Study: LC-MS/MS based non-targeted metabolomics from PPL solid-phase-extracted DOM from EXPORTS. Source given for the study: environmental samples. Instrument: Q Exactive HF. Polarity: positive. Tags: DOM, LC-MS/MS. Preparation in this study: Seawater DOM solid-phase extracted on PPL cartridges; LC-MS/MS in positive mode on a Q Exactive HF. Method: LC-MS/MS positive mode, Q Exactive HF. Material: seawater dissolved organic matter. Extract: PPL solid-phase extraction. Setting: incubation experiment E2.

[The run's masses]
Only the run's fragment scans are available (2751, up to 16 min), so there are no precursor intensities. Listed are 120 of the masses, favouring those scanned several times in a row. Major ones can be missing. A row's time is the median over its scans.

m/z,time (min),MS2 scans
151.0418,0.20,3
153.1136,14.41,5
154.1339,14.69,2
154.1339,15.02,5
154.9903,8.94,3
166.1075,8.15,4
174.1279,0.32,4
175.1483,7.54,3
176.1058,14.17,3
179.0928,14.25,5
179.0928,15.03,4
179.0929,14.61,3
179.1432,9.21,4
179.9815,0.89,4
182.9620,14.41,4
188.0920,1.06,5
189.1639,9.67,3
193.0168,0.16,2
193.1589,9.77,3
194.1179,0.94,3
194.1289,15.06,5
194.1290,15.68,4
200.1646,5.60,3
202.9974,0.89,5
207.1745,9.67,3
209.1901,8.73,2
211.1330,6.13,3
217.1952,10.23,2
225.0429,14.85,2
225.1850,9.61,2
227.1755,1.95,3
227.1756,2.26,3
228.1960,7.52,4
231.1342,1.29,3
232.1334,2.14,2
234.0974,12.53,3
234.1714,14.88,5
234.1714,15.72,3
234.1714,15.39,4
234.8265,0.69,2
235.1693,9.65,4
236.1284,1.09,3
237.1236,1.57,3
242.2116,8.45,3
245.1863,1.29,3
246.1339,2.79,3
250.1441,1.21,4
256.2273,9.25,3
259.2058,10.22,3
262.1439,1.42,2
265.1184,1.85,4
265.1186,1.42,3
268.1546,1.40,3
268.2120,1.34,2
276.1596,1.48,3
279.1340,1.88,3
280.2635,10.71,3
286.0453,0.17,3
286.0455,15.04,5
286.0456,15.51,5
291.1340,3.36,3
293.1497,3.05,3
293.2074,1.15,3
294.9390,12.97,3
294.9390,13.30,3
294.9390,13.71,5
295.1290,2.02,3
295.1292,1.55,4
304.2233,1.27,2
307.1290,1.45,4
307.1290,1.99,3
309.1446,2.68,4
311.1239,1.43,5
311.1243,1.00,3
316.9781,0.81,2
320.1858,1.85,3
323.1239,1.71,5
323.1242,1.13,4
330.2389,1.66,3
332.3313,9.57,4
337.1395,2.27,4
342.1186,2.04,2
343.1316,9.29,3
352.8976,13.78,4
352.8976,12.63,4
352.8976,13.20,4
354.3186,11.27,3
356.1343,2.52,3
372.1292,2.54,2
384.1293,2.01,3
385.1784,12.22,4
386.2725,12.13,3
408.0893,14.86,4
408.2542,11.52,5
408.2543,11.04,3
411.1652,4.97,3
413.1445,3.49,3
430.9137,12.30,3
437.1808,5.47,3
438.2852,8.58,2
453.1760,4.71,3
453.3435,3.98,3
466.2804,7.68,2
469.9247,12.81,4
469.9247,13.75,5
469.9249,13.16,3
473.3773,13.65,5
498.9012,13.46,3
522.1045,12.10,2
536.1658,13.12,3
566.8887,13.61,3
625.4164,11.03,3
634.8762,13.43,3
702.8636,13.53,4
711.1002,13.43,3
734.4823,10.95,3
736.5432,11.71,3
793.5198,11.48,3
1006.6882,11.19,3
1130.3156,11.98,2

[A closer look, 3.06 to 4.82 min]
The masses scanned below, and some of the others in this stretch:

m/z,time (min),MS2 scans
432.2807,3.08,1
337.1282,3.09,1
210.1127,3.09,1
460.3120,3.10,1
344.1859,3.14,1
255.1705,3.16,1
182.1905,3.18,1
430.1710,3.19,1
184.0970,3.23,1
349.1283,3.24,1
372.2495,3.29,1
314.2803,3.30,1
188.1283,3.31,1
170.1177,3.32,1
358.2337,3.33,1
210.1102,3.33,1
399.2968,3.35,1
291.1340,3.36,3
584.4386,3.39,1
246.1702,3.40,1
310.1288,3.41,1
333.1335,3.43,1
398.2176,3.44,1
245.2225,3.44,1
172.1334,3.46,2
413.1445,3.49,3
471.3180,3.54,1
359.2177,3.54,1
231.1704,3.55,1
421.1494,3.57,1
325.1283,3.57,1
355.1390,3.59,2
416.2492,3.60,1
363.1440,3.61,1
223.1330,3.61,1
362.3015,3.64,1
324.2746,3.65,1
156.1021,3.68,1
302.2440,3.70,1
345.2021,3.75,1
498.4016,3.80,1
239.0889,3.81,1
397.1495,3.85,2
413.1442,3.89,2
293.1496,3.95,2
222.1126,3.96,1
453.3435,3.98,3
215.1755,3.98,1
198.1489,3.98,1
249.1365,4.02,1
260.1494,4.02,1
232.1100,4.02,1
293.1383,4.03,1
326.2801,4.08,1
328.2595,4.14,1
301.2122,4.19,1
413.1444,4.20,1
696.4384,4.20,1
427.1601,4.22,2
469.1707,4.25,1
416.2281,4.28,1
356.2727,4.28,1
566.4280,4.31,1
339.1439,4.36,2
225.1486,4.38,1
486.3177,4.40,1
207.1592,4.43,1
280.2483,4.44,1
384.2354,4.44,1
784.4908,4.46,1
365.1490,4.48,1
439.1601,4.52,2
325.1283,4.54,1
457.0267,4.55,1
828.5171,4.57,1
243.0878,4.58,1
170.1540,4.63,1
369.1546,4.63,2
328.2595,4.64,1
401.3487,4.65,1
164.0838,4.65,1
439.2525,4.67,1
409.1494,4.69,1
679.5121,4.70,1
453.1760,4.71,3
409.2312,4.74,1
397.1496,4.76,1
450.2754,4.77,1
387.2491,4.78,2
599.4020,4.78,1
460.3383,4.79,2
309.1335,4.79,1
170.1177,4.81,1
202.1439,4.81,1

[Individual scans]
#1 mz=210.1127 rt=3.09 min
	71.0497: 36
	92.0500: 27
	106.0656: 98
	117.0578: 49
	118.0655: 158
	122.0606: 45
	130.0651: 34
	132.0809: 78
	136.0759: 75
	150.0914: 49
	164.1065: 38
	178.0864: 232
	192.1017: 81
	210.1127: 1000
Ion C11H16NO3+, likely [M+H]+ of C11H15NO3; structure open.
Structure candidates for C11H15NO3 [M+H]+, most likely first:
- methyl 5-(1-oxidopyridin-1-ium-3-yl)pentanoate, COC(=O)CCCCc1ccc[n+]([O-])c1 (30%)
- not listed (70%)
Peaks:
- m/z 71.0497 C4H7O+
- m/z 92.0500 C6H6N+
- m/z 106.0656 C7H8N+
- m/z 117.0578 C8H7N+•
- m/z 118.0655 C8H8N+
- m/z 122.0606 C7H8NO+
- m/z 130.0651 C9H8N+
- m/z 132.0809 C9H10N+
- m/z 136.0759 C8H10NO+
- m/z 150.0914 C9H12NO+
- m/z 178.0864 C10H12NO2+
- m/z 192.1017 C11H14NO2+
- m/z 210.1127 precursor

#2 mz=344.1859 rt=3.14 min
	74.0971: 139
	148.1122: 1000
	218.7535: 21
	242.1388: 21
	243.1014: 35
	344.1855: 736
The ion is C20H26NO4+.
Peaks:
- m/z 74.0971 C4H12N+
- m/z 148.1122 C10H14N+
- m/z 344.1855 precursor

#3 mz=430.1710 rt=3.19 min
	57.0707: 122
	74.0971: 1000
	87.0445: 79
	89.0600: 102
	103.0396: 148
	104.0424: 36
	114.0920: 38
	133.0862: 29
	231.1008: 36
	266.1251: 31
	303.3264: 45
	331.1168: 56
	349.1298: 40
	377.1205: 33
Ion formula probably C19H28NO10+. Another ion of the same compound would help confirm this.
Peaks:
- m/z 57.0707 C4H9+
- m/z 87.0445 C4H7O2+
- m/z 89.0600 C4H9O2+
- m/z 103.0396 C4H7O3+
- m/z 349.1298 C18H21O7+

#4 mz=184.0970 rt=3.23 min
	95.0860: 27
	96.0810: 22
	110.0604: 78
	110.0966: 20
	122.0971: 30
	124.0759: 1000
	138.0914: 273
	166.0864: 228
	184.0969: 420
Ion C9H14NO3+, likely [M+H]+ of C9H13NO3; structure open.
Structure candidates for C9H13NO3 [M+H]+, most likely first:
- CC1(C)OC(=O)C2C(=O)NCCC21 (7%)
- O=C(O)CC12CCCN1C(=O)CC2 (in silico) (4%)
- not listed (89%)
Peaks:
- m/z 110.0604 C6H8NO+
- m/z 124.0759 C7H10NO+
- m/z 138.0914 C8H12NO+
- m/z 166.0864 C9H12NO2+
- m/z 184.0969 precursor

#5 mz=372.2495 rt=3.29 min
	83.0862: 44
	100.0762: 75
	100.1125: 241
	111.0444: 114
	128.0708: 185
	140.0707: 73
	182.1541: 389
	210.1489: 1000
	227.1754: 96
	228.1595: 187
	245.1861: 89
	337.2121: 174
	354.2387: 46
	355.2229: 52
The ion is C18H34N3O5+.
Peaks:
- m/z 83.0862 C6H11+
- m/z 100.0762 C5H10NO+
- m/z 100.1125 C6H14N+
- m/z 111.0444 C6H7O2+
- m/z 128.0708 C6H10NO2+
- m/z 140.0707 C7H10NO2+
- m/z 182.1541 C11H20NO+
- m/z 210.1489 C12H20NO2+
- m/z 227.1754 C12H23N2O2+
- m/z 228.1595 C12H22NO3+
- m/z 245.1861 C12H25N2O3+
- m/z 355.2229 C18H31N2O5+

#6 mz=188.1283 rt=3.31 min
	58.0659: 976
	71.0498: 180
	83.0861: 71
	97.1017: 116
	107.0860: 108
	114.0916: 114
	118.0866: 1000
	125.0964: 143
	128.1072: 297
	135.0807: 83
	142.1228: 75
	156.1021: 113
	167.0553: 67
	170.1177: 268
Ion C9H18NO3+, likely [M+H]+ of C9H17NO3; structure open. Class: Carboxylic acids and derivatives.
Peaks:
- m/z 58.0659 C3H8N+
- m/z 71.0498 C4H7O+
- m/z 83.0861 C6H11+
- m/z 97.1017 C7H13+
- m/z 107.0860 C8H11+
- m/z 114.0916 C6H12NO+
- m/z 118.0866 C5H12NO2+
- m/z 125.0964 C8H13O+
- m/z 128.1072 C7H14NO+
- m/z 135.0807 C9H11O+
- m/z 142.1228 C8H16NO+
- m/z 156.1021 C8H14NO2+
- m/z 170.1177 C9H16NO2+

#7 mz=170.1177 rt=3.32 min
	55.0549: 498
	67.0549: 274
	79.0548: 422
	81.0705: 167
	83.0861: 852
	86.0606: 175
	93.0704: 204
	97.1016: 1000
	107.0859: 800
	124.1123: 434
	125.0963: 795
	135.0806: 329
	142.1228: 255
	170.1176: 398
Appears at about the same time as scan 6, and together they fit one molecule, C9H17NO3, as [M+H]+ there and [M+H-H2O]+ here. That would make the ion C9H16NO2+.
Peaks:
- m/z 55.0549 C4H7+
- m/z 67.0549 C5H7+
- m/z 79.0548 C6H7+
- m/z 81.0705 C6H9+
- m/z 83.0861 C6H11+
- m/z 86.0606 C4H8NO+
- m/z 93.0704 C7H9+
- m/z 97.1016 C7H13+
- m/z 107.0859 C8H11+
- m/z 124.1123 C8H14N+
- m/z 125.0963 C8H13O+
- m/z 135.0806 C9H11O+
- m/z 170.1176 precursor

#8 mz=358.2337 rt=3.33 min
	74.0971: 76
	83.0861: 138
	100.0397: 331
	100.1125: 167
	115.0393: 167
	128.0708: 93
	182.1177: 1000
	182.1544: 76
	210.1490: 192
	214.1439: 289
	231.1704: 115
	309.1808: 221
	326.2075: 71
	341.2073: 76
Ion C17H32N3O5+, likely [M+H]+ of C17H31N3O5; structure open.
Peaks:
- m/z 74.0971 C4H12N+
- m/z 83.0861 C6H11+
- m/z 100.0397 C4H6NO2+
- m/z 100.1125 C6H14N+
- m/z 115.0393 C5H7O3+
- m/z 128.0708 C6H10NO2+
- m/z 182.1177 C10H16NO2+
- m/z 182.1544 C11H20NO+
- m/z 210.1490 C12H20NO2+
- m/z 214.1439 C11H20NO3+
- m/z 231.1704 C11H23N2O3+
- m/z 326.2075 C16H28N3O4+
- m/z 341.2073 C17H29N2O5+

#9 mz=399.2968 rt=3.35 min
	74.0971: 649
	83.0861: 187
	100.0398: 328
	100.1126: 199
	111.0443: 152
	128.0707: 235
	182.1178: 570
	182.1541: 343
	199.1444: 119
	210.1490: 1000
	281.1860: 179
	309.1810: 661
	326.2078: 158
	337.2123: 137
Ion C20H39N4O4+, likely [M+H]+ of C20H38N4O4; structure open.
Peaks:
- m/z 74.0971 C4H12N+
- m/z 83.0861 C6H11+
- m/z 100.0398 C4H6NO2+
- m/z 100.1126 C6H14N+
- m/z 111.0443 C6H7O2+
- m/z 128.0707 C6H10NO2+
- m/z 182.1178 C10H16NO2+
- m/z 182.1541 C11H20NO+
- m/z 199.1444 C10H19N2O2+
- m/z 210.1490 C12H20NO2+
- m/z 281.1860 C15H25N2O3+
- m/z 326.2078 C16H28N3O4+

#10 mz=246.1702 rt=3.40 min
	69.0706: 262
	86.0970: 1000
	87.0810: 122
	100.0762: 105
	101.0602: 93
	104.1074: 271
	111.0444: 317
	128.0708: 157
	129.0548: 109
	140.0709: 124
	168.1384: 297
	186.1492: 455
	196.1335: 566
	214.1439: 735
The ion is C12H24NO4+.
Peaks:
- m/z 69.0706 C5H9+
- m/z 86.0970 C5H12N+
- m/z 87.0810 C5H11O+
- m/z 100.0762 C5H10NO+
- m/z 101.0602 C5H9O2+
- m/z 104.1074 C5H14NO+
- m/z 111.0444 C6H7O2+
- m/z 128.0708 C6H10NO2+
- m/z 129.0548 C6H9O3+
- m/z 168.1384 C10H18NO+
- m/z 186.1492 C10H20NO2+
- m/z 196.1335 C11H18NO2+
- m/z 214.1439 C11H20NO3+

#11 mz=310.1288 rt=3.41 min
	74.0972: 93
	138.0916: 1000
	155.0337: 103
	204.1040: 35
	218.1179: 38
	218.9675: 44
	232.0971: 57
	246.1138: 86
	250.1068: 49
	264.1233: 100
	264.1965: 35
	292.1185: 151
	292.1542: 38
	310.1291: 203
The ion is C15H20NO6+.
Peaks:
- m/z 74.0972 C4H12N+
- m/z 138.0916 C8H12NO+
- m/z 155.0337 C7H7O4+
- m/z 232.0971 C13H14NO3+
- m/z 246.1138 C14H16NO3+
- m/z 264.1233 C14H18NO4+
- m/z 292.1185 C15H18NO5+
- m/z 310.1291 precursor

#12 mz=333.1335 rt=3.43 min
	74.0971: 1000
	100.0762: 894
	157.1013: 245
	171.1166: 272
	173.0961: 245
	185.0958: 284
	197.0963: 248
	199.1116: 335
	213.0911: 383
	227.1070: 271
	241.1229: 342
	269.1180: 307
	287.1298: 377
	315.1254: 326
Mass differences fit CH2O2 to 287.1298, CH2O2 + H2O to 269.1180, C6H8O6 to 157.1013. Fragments with one fitting formula: 157.1013 C12H13+, 100.0762 C5H10NO+, 74.0971 C4H12N+.

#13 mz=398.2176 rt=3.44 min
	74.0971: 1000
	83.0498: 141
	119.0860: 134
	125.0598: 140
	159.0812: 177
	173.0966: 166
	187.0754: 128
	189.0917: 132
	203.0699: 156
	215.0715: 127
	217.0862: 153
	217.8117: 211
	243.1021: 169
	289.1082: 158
Ion formula probably C20H32NO7+.
Peaks:
- m/z 83.0498 C5H7O+
- m/z 119.0860 C9H11+
- m/z 125.0598 C7H9O2+
- m/z 159.0812 C11H11O+
- m/z 173.0966 C12H13O+
- m/z 187.0754 C12H11O2+
- m/z 189.0917 C12H13O2+
- m/z 215.0715 C13H11O3+
- m/z 217.0862 C13H13O3+

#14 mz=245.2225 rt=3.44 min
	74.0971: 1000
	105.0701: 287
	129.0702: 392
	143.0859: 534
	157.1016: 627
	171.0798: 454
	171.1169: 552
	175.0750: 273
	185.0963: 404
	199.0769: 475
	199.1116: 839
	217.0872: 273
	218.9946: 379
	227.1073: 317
Fragments with one fitting formula: 74.0971 C4H12N+.

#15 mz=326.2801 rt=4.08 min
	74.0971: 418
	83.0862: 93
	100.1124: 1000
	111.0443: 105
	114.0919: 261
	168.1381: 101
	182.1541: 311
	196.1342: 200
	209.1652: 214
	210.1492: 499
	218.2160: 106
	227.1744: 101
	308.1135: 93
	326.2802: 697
Ion C18H36N3O2+, likely [M+H]+ of C18H35N3O2; structure open. A better scan would help confirm this.
Structure candidates for C18H35N3O2 [M+H]+, most likely first:
- C=CCCCCNC(=O)CCCCC(=O)NCCCCCCN (in silico) (10%)
- not listed (90%)
Peaks:
- m/z 74.0971 C4H12N+
- m/z 83.0862 C6H11+
- m/z 100.1124 C6H14N+
- m/z 111.0443 C6H7O2+
- m/z 114.0919 C6H12NO+
- m/z 168.1381 C10H18NO+
- m/z 182.1541 C11H20NO+
- m/z 196.1342 C11H18NO2+
- m/z 209.1652 C12H21N2O+
- m/z 210.1492 C12H20NO2+
- m/z 326.2802 precursor

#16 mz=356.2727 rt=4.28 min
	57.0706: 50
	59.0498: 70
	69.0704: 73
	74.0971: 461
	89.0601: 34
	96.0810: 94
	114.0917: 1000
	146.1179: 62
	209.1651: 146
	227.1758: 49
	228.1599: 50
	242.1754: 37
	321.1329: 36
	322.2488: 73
Fragments with one fitting formula: 146.1179 C7H16NO2+, 114.0917 C6H12NO+, 96.0810 C6H10N+, 74.0971 C4H12N+, 69.0704 C5H9+, 59.0498 C3H7O+.

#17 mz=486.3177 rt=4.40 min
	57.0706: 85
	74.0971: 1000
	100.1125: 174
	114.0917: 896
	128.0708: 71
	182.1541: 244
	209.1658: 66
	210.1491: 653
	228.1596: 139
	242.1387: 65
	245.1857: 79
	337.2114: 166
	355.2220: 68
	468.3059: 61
Tentatively O=C(O)CCCCCNC(=O)CCCCCNC(=O)CCCCCNC(=O)CCCCC(=O)O (C24H43N3O7, [M+H]+).
Structure candidates for C24H43N3O7 [M+H]+, most likely first:
- O=C(O)CCCCCNC(=O)CCCCCNC(=O)CCCCCNC(=O)CCCCC(=O)O (52%)
- O=C(O)CCCCCNC(=O)CCCCC(=O)NCCCCCCNC(=O)CCCCC(=O)O (in silico) (3%)
- not listed (45%)
Peaks:
- m/z 57.0706 C4H9+
- m/z 74.0971 C4H12N+
- m/z 100.1125 C6H14N+
- m/z 114.0917 C6H12NO+
- m/z 128.0708 C6H10NO2+
- m/z 182.1541 C11H20NO+
- m/z 209.1658 C12H21N2O+
- m/z 210.1491 C12H20NO2+
- m/z 228.1596 C12H22NO3+
- m/z 242.1387 C12H20NO4+

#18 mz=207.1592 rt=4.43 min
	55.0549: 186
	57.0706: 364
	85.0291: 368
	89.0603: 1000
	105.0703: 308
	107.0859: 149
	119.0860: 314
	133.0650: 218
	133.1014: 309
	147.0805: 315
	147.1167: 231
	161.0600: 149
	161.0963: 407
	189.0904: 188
Likely Triethylene glycol monobutyl ether, CCCCOCCOCCOCCO or a close isomer (C10H22O4, [M+H]+).
Structure candidates for C10H22O4 [M+H]+, most likely first:
- Triethylene glycol monobutyl ether, CCCCOCCOCCOCCO (50%)
- not listed (50%)
Peaks:
- m/z 55.0549 C4H7+
- m/z 57.0706 C4H9+
- m/z 85.0291 C4H5O2+
- m/z 89.0603 C4H9O2+
- m/z 105.0703 C8H9+
- m/z 107.0859 C8H11+
- m/z 119.0860 C9H11+

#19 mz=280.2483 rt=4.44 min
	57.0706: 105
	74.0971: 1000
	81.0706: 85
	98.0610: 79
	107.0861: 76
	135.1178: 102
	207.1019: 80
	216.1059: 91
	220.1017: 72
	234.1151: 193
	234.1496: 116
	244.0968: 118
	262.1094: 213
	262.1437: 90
Fragments with one fitting formula: 74.0971 C4H12N+.

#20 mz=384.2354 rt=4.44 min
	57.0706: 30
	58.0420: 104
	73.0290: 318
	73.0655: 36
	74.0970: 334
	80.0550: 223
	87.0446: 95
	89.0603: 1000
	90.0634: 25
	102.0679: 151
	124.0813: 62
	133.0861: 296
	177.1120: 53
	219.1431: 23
Fragments with one fitting formula: 133.0861 C6H13O3+, 89.0603 C4H9O2+, 87.0446 C4H7O2+, 74.0970 C4H12N+, 73.0290 C3H5O2+. Commonly read as 133.0861 (polyethylene glycol unit), 89.0603 (polyethylene glycol unit), though other structures fit.

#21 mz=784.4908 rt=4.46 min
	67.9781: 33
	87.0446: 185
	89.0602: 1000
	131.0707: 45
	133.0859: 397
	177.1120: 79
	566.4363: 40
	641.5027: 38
Likely HO-PEG17-OH, OCCOCCOCCOCCOCCOCCOCCOCCOCCOCCOCCOCCOCCOCCOCCOCCOCCO (C34H70O18, [M+NH4]+).
Structure candidates for C34H70O18 [M+NH4]+, most likely first:
- HO-PEG17-OH, OCCOCCOCCOCCOCCOCCOCCOCCOCCOCCOCCOCCOCCOCCOCCOCCOCCO (87%)
- not listed (13%)
Peaks:
- m/z 87.0446 C4H7O2+
- m/z 89.0602 C4H9O2+ from *CCOCCO
- m/z 131.0707 C6H11O3+
- m/z 133.0859 C6H13O3+ from *CCOCCOCCO
- m/z 177.1120 C8H17O4+ from *CCOCCOCCOCCO

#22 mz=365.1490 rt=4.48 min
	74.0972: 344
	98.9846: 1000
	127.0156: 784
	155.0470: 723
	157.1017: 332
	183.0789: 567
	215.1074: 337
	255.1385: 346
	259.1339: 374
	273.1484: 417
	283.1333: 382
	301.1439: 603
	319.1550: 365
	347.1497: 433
The ion is C12H31O8P2+.

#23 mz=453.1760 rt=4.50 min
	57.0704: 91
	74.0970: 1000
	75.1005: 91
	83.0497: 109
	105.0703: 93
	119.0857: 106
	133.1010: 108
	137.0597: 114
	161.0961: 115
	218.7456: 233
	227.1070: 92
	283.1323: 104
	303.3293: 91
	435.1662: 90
Ion formula probably C22H29O10+. A better scan would help confirm this. Much of the strong signal is not assigned to this ion.

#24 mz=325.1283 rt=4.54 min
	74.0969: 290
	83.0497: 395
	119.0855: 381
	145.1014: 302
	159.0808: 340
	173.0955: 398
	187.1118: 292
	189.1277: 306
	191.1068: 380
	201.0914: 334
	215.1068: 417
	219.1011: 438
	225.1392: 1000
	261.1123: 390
Ion C16H21O7+, likely [M+H]+ of C16H20O7; structure open.
Peaks:
- m/z 83.0497 C5H7O+
- m/z 119.0855 C9H11+
- m/z 145.1014 C11H13+
- m/z 159.0808 C11H11O+
- m/z 187.1118 C13H15O+
- m/z 189.1277 C13H17O+
- m/z 191.1068 C12H15O2+
- m/z 201.0914 C13H13O2+
- m/z 215.1068 C14H15O2+
- m/z 261.1123 C15H17O4+

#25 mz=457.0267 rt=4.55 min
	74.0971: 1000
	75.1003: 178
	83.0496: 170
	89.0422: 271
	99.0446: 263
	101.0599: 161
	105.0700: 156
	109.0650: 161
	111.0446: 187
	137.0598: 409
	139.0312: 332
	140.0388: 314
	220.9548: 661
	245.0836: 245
Fragments with one fitting formula: 111.0446 C6H7O2+, 109.0650 C7H9O+, 105.0700 C8H9+, 101.0599 C5H9O2+, 99.0446 C5H7O2+, 83.0496 C5H7O+, 74.0971 C4H12N+.

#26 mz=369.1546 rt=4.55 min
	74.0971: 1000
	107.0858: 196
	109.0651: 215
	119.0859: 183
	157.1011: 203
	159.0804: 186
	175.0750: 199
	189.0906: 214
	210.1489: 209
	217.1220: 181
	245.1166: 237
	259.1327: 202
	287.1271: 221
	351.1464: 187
Ion C18H25O8+, likely [M+H]+ of C18H24O8; structure open.
Peaks:
- m/z 107.0858 C8H11+
- m/z 109.0651 C7H9O+
- m/z 119.0859 C9H11+
- m/z 157.1011 C12H13+
- m/z 159.0804 C11H11O+
- m/z 175.0750 C11H11O2+

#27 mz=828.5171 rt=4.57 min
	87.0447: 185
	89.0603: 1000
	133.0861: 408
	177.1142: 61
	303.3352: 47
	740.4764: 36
Tentatively OCCOCCOCCOCCOCCOCCOCCOCCOCCOCCOCCOCCOCCOCCOCCOCCOCCOCCO (C36H74O19, [M+NH4]+). Class: Organooxygen compounds.
Structure candidates for C36H74O19 [M+NH4]+, most likely first:
- OCCOCCOCCOCCOCCOCCOCCOCCOCCOCCOCCOCCOCCOCCOCCOCCOCCOCCO (69%)
- not listed (31%)
Peaks:
- m/z 87.0447 C4H7O2+
- m/z 89.0603 C4H9O2+
- m/z 133.0861 C6H13O3+

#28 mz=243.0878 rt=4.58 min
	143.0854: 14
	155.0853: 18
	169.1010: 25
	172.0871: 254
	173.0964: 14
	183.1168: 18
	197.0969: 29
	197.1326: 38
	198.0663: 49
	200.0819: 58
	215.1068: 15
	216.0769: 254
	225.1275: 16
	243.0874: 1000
Tentatively lumichrome, Cc1cc2nc3[nH]c(=O)[nH]c(=O)c3nc2cc1C (C12H10N4O2, [M+H]+).
Structure candidates for C12H10N4O2 [M+H]+, most likely first:
- lumichrome, Cc1cc2nc3[nH]c(=O)[nH]c(=O)c3nc2cc1C (66%)
- 8,9-dimethyl-1H-pyrimido[5,4-c]cinnoline-2,4-dione, Cc1cc2nnc3c(=O)[nH]c(=O)[nH]c3c2cc1C (7%)
- not listed (27%)
Peaks:
- m/z 172.0871 C10H10N3+
- m/z 198.0663 C11H8N3O+
- m/z 200.0819 C11H10N3O+
- m/z 216.0769 C11H10N3O2+
- m/z 243.0874 precursor

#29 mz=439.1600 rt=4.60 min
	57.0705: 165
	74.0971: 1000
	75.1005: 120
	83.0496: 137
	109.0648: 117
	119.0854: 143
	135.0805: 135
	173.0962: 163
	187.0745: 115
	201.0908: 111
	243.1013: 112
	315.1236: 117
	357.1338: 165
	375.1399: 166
Ion formula probably C21H27O10+.

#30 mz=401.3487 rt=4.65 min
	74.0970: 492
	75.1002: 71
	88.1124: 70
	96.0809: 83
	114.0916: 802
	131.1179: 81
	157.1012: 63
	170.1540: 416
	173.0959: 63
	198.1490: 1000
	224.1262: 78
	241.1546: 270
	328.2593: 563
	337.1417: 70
Fragments with one fitting formula: 157.1012 C12H13+, 131.1179 C6H15N2O+, 114.0916 C6H12NO+, 96.0809 C6H10N+, 88.1124 C5H14N+, 74.0970 C4H12N+.

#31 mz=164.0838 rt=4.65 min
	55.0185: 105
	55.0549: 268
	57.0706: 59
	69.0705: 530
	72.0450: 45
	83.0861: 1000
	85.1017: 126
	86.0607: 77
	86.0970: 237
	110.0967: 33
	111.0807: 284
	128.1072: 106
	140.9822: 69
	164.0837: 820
Mass differences fit HCl to 128.1072. Fragments with one fitting formula: 128.1072 C7H14NO+, 111.0807 C7H11O+, 86.0970 C5H12N+, 86.0607 C4H8NO+, 85.1017 C6H13+, 83.0861 C6H11+, 69.0705 C5H9+. Commonly read as 86.0970 (leucine or isoleucine immonium), though other structures fit. Formula candidates: C7H15ClNO+ 0.09.

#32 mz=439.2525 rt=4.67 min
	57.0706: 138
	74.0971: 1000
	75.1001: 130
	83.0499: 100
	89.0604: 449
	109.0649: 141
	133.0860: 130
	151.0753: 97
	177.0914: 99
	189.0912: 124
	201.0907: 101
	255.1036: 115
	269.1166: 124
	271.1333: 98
Fragments with one fitting formula: 133.0860 C6H13O3+, 109.0649 C7H9O+, 89.0604 C4H9O2+, 83.0499 C5H7O+, 74.0971 C4H12N+, 57.0706 C4H9+. Commonly read as 89.0604 (polyethylene glycol unit), though other structures fit.

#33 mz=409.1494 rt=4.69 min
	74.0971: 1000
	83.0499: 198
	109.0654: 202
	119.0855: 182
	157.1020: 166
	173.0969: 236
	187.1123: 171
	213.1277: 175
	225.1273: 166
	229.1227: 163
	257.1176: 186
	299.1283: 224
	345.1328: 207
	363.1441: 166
Ion C20H25O9+, likely [M+H]+ of C20H24O9; structure open.
Structure candidates for C20H24O9 [M+H]+, most likely first:
- Eurycomanone, C=C1C(O)C2(O)OCC34C(CC5C(C)=CC(=O)C(O)C5(C)C23)OC(=O)C(O)C14O (20%)
- CC1=CC(=O)C(O)C2(C)C1CC1OC(=O)C(O)C3(O)C(C)C4(O)C(=O)OCC13C42 (11%)
- CC1C(=O)OC2C(O)C34C5CC(C(C)(C)C)C36CC(=O)OC6OC4(C(=O)O5)C12O (7%)
- CC1C(=O)OC2CC34C5OC(=O)C3(OC3OC(=O)C(O)C34C(C(C)(C)C)C5O)C21 (4%)
- not listed (58%)
Peaks:
- m/z 83.0499 C5H7O+
- m/z 109.0654 C7H9O+
- m/z 119.0855 C9H11+
- m/z 157.1020 C12H13+
- m/z 173.0969 C12H13O+
- m/z 187.1123 C13H15O+
- m/z 213.1277 C15H17O+
- m/z 225.1273 C16H17O+
- m/z 229.1227 C15H17O2+
- m/z 257.1176 C16H17O3+
- m/z 299.1283 C18H19O4+
- m/z 363.1441 C19H23O7+

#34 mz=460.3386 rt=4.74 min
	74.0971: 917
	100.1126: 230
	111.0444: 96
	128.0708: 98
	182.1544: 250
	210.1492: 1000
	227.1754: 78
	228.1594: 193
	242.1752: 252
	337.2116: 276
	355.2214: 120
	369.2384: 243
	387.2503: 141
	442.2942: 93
Ion C23H46N3O6+, likely [M+NH4]+ of C23H42N2O6; structure open.
Peaks:
- m/z 74.0971 C4H12N+
- m/z 100.1126 C6H14N+
- m/z 111.0444 C6H7O2+
- m/z 128.0708 C6H10NO2+
- m/z 182.1544 C11H20NO+
- m/z 210.1492 C12H20NO2+
- m/z 227.1754 C12H23N2O2+
- m/z 228.1594 C12H22NO3+
- m/z 242.1752 C13H24NO3+
- m/z 387.2503 C19H35N2O6+

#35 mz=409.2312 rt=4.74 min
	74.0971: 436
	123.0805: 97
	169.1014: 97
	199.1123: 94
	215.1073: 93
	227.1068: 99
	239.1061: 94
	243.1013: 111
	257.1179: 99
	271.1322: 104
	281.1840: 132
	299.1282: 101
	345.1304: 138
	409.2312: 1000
Ion C19H34N2NaO6+, likely [M+Na]+ of C19H34N2O6; structure open. Another ion of the same compound would help confirm this.
Peaks:
- m/z 74.0971 C4H12N+
- m/z 123.0805 C8H11O+
- m/z 169.1014 C13H13+
- m/z 199.1123 C14H15O+
- m/z 215.1073 C14H15O2+
- m/z 257.1179 C16H17O3+
- m/z 281.1840 C13H26N2NaO3+
- m/z 409.2312 precursor

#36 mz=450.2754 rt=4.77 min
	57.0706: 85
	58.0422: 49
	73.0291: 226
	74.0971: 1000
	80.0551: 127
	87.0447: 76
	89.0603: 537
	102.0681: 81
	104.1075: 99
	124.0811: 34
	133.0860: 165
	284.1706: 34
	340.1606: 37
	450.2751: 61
Fragments with one fitting formula: 133.0860 C6H13O3+, 104.1075 C5H14NO+, 89.0603 C4H9O2+, 87.0447 C4H7O2+, 74.0971 C4H12N+, 73.0291 C3H5O2+. Commonly read as 133.0860 (polyethylene glycol unit), 89.0603 (polyethylene glycol unit), though other structures fit.

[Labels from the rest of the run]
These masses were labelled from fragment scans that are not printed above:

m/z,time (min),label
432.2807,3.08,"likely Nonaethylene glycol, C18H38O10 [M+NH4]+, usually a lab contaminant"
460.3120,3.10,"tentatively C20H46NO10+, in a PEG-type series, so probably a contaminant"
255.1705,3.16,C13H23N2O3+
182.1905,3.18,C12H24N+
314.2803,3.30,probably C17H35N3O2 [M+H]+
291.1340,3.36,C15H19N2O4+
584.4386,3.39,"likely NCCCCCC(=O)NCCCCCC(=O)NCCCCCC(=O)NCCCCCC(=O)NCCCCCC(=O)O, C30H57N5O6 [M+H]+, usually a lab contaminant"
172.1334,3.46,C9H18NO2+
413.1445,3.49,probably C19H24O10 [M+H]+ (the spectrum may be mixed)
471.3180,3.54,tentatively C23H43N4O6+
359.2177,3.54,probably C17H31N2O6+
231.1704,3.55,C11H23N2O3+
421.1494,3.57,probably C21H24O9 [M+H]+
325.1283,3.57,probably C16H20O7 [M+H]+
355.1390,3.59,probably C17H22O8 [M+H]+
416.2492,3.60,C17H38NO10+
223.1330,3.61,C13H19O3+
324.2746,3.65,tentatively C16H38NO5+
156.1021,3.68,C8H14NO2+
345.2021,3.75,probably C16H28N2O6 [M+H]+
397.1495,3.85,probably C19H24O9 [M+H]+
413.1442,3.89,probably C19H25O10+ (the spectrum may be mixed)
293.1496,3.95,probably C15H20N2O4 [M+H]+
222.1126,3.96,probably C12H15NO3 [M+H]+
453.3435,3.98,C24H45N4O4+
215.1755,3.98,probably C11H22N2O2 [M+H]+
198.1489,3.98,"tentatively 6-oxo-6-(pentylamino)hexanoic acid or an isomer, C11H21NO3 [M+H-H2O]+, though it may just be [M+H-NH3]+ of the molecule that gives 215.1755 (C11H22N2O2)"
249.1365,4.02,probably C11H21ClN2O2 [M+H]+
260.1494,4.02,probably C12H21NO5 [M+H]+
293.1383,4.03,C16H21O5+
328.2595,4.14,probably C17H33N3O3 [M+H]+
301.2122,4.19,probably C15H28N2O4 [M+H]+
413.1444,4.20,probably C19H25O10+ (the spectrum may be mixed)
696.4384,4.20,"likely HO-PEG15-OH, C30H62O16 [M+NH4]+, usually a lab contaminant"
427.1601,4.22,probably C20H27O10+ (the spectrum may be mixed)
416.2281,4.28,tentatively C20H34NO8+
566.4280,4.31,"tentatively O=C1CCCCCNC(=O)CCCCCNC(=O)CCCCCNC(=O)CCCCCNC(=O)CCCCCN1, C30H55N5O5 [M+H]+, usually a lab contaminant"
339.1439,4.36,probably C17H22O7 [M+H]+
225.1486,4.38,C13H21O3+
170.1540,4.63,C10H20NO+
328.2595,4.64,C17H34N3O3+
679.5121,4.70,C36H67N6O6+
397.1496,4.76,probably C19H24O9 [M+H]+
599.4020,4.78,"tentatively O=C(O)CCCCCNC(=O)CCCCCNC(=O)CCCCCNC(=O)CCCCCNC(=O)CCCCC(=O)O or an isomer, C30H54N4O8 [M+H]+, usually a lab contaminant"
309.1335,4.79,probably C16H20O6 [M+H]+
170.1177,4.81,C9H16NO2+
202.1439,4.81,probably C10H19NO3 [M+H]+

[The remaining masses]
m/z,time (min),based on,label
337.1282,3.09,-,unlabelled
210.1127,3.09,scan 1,probably C11H15NO3 [M+H]+
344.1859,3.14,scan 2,C20H26NO4+
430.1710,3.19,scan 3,tentatively C19H28NO10+
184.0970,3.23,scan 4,probably C9H13NO3 [M+H]+
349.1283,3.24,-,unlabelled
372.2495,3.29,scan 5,C18H34N3O5+
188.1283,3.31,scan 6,probably C9H17NO3 [M+H]+
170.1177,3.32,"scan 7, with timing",probably [M+H-H2O]+ of the molecule that gives 188.1283 (C9H17NO3)
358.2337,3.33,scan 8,probably C17H31N3O5 [M+H]+
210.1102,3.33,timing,probably [M+Na]+ of the molecule that gives 188.1283 (C9H17NO3)
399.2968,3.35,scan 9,probably C20H38N4O4 [M+H]+
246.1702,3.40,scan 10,C12H24NO4+
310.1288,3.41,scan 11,C15H20NO6+
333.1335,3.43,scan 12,unlabelled
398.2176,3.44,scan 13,tentatively C20H32NO7+
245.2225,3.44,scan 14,unlabelled
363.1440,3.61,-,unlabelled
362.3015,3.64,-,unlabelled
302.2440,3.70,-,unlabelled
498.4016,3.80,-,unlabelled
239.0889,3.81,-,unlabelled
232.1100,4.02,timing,probably [M+H-NH3]+ of the molecule that gives 249.1365 (C11H21ClN2O2)
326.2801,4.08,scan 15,probably C18H35N3O2 [M+H]+
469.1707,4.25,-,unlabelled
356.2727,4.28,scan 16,unlabelled
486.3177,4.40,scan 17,"tentatively O=C(O)CCCCCNC(=O)CCCCCNC(=O)CCCCCNC(=O)CCCCC(=O)O, C24H43N3O7 [M+H]+, usually a lab contaminant"
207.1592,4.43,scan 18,"likely Triethylene glycol monobutyl ether or an isomer, C10H22O4 [M+H]+, usually a lab contaminant"
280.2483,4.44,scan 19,unlabelled
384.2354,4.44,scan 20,unlabelled
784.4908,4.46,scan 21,"likely HO-PEG17-OH, C34H70O18 [M+NH4]+, usually a lab contaminant"
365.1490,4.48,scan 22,probably C12H31O8P2+
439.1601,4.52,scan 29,tentatively C21H27O10+
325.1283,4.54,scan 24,probably C16H20O7 [M+H]+
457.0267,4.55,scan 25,unlabelled
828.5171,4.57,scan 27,"tentatively OCCOCCOCCOCCOCCOCCOCCOCCOCCOCCOCCOCCOCCOCCOCCOCCOCCOCCO, C36H74O19 [M+NH4]+, usually a lab contaminant"
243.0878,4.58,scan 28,"tentatively lumichrome, C12H10N4O2 [M+H]+"
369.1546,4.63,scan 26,probably C18H24O8 [M+H]+
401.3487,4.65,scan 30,unlabelled
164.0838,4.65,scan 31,unlabelled
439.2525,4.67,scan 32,unlabelled
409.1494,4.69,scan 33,probably C20H24O9 [M+H]+
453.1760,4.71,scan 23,tentatively C22H29O10+ (the spectrum may be mixed)
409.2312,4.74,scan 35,probably C19H34N2O6 [M+Na]+
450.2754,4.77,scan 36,unlabelled
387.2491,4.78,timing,probably [M+H]+ of the molecule that gives 409.2312 (C19H34N2O6)
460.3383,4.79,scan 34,probably C23H42N2O6 [M+NH4]+

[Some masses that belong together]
- At 3.31 min, 3 masses probably come from one molecule, C9H17NO3: 188.1283 [M+H]+, 210.1102 [M+Na]+ and 170.1177 [M+H-H2O]+.
- At 4.02 min, 2 masses probably come from one molecule, C11H21ClN2O2: 249.1365 [M+H]+ and 232.1100 [M+H-NH3]+.
- At 4.74 min, 2 masses probably come from one molecule, C19H34N2O6: 409.2312 [M+Na]+ and 387.2491 [M+H]+.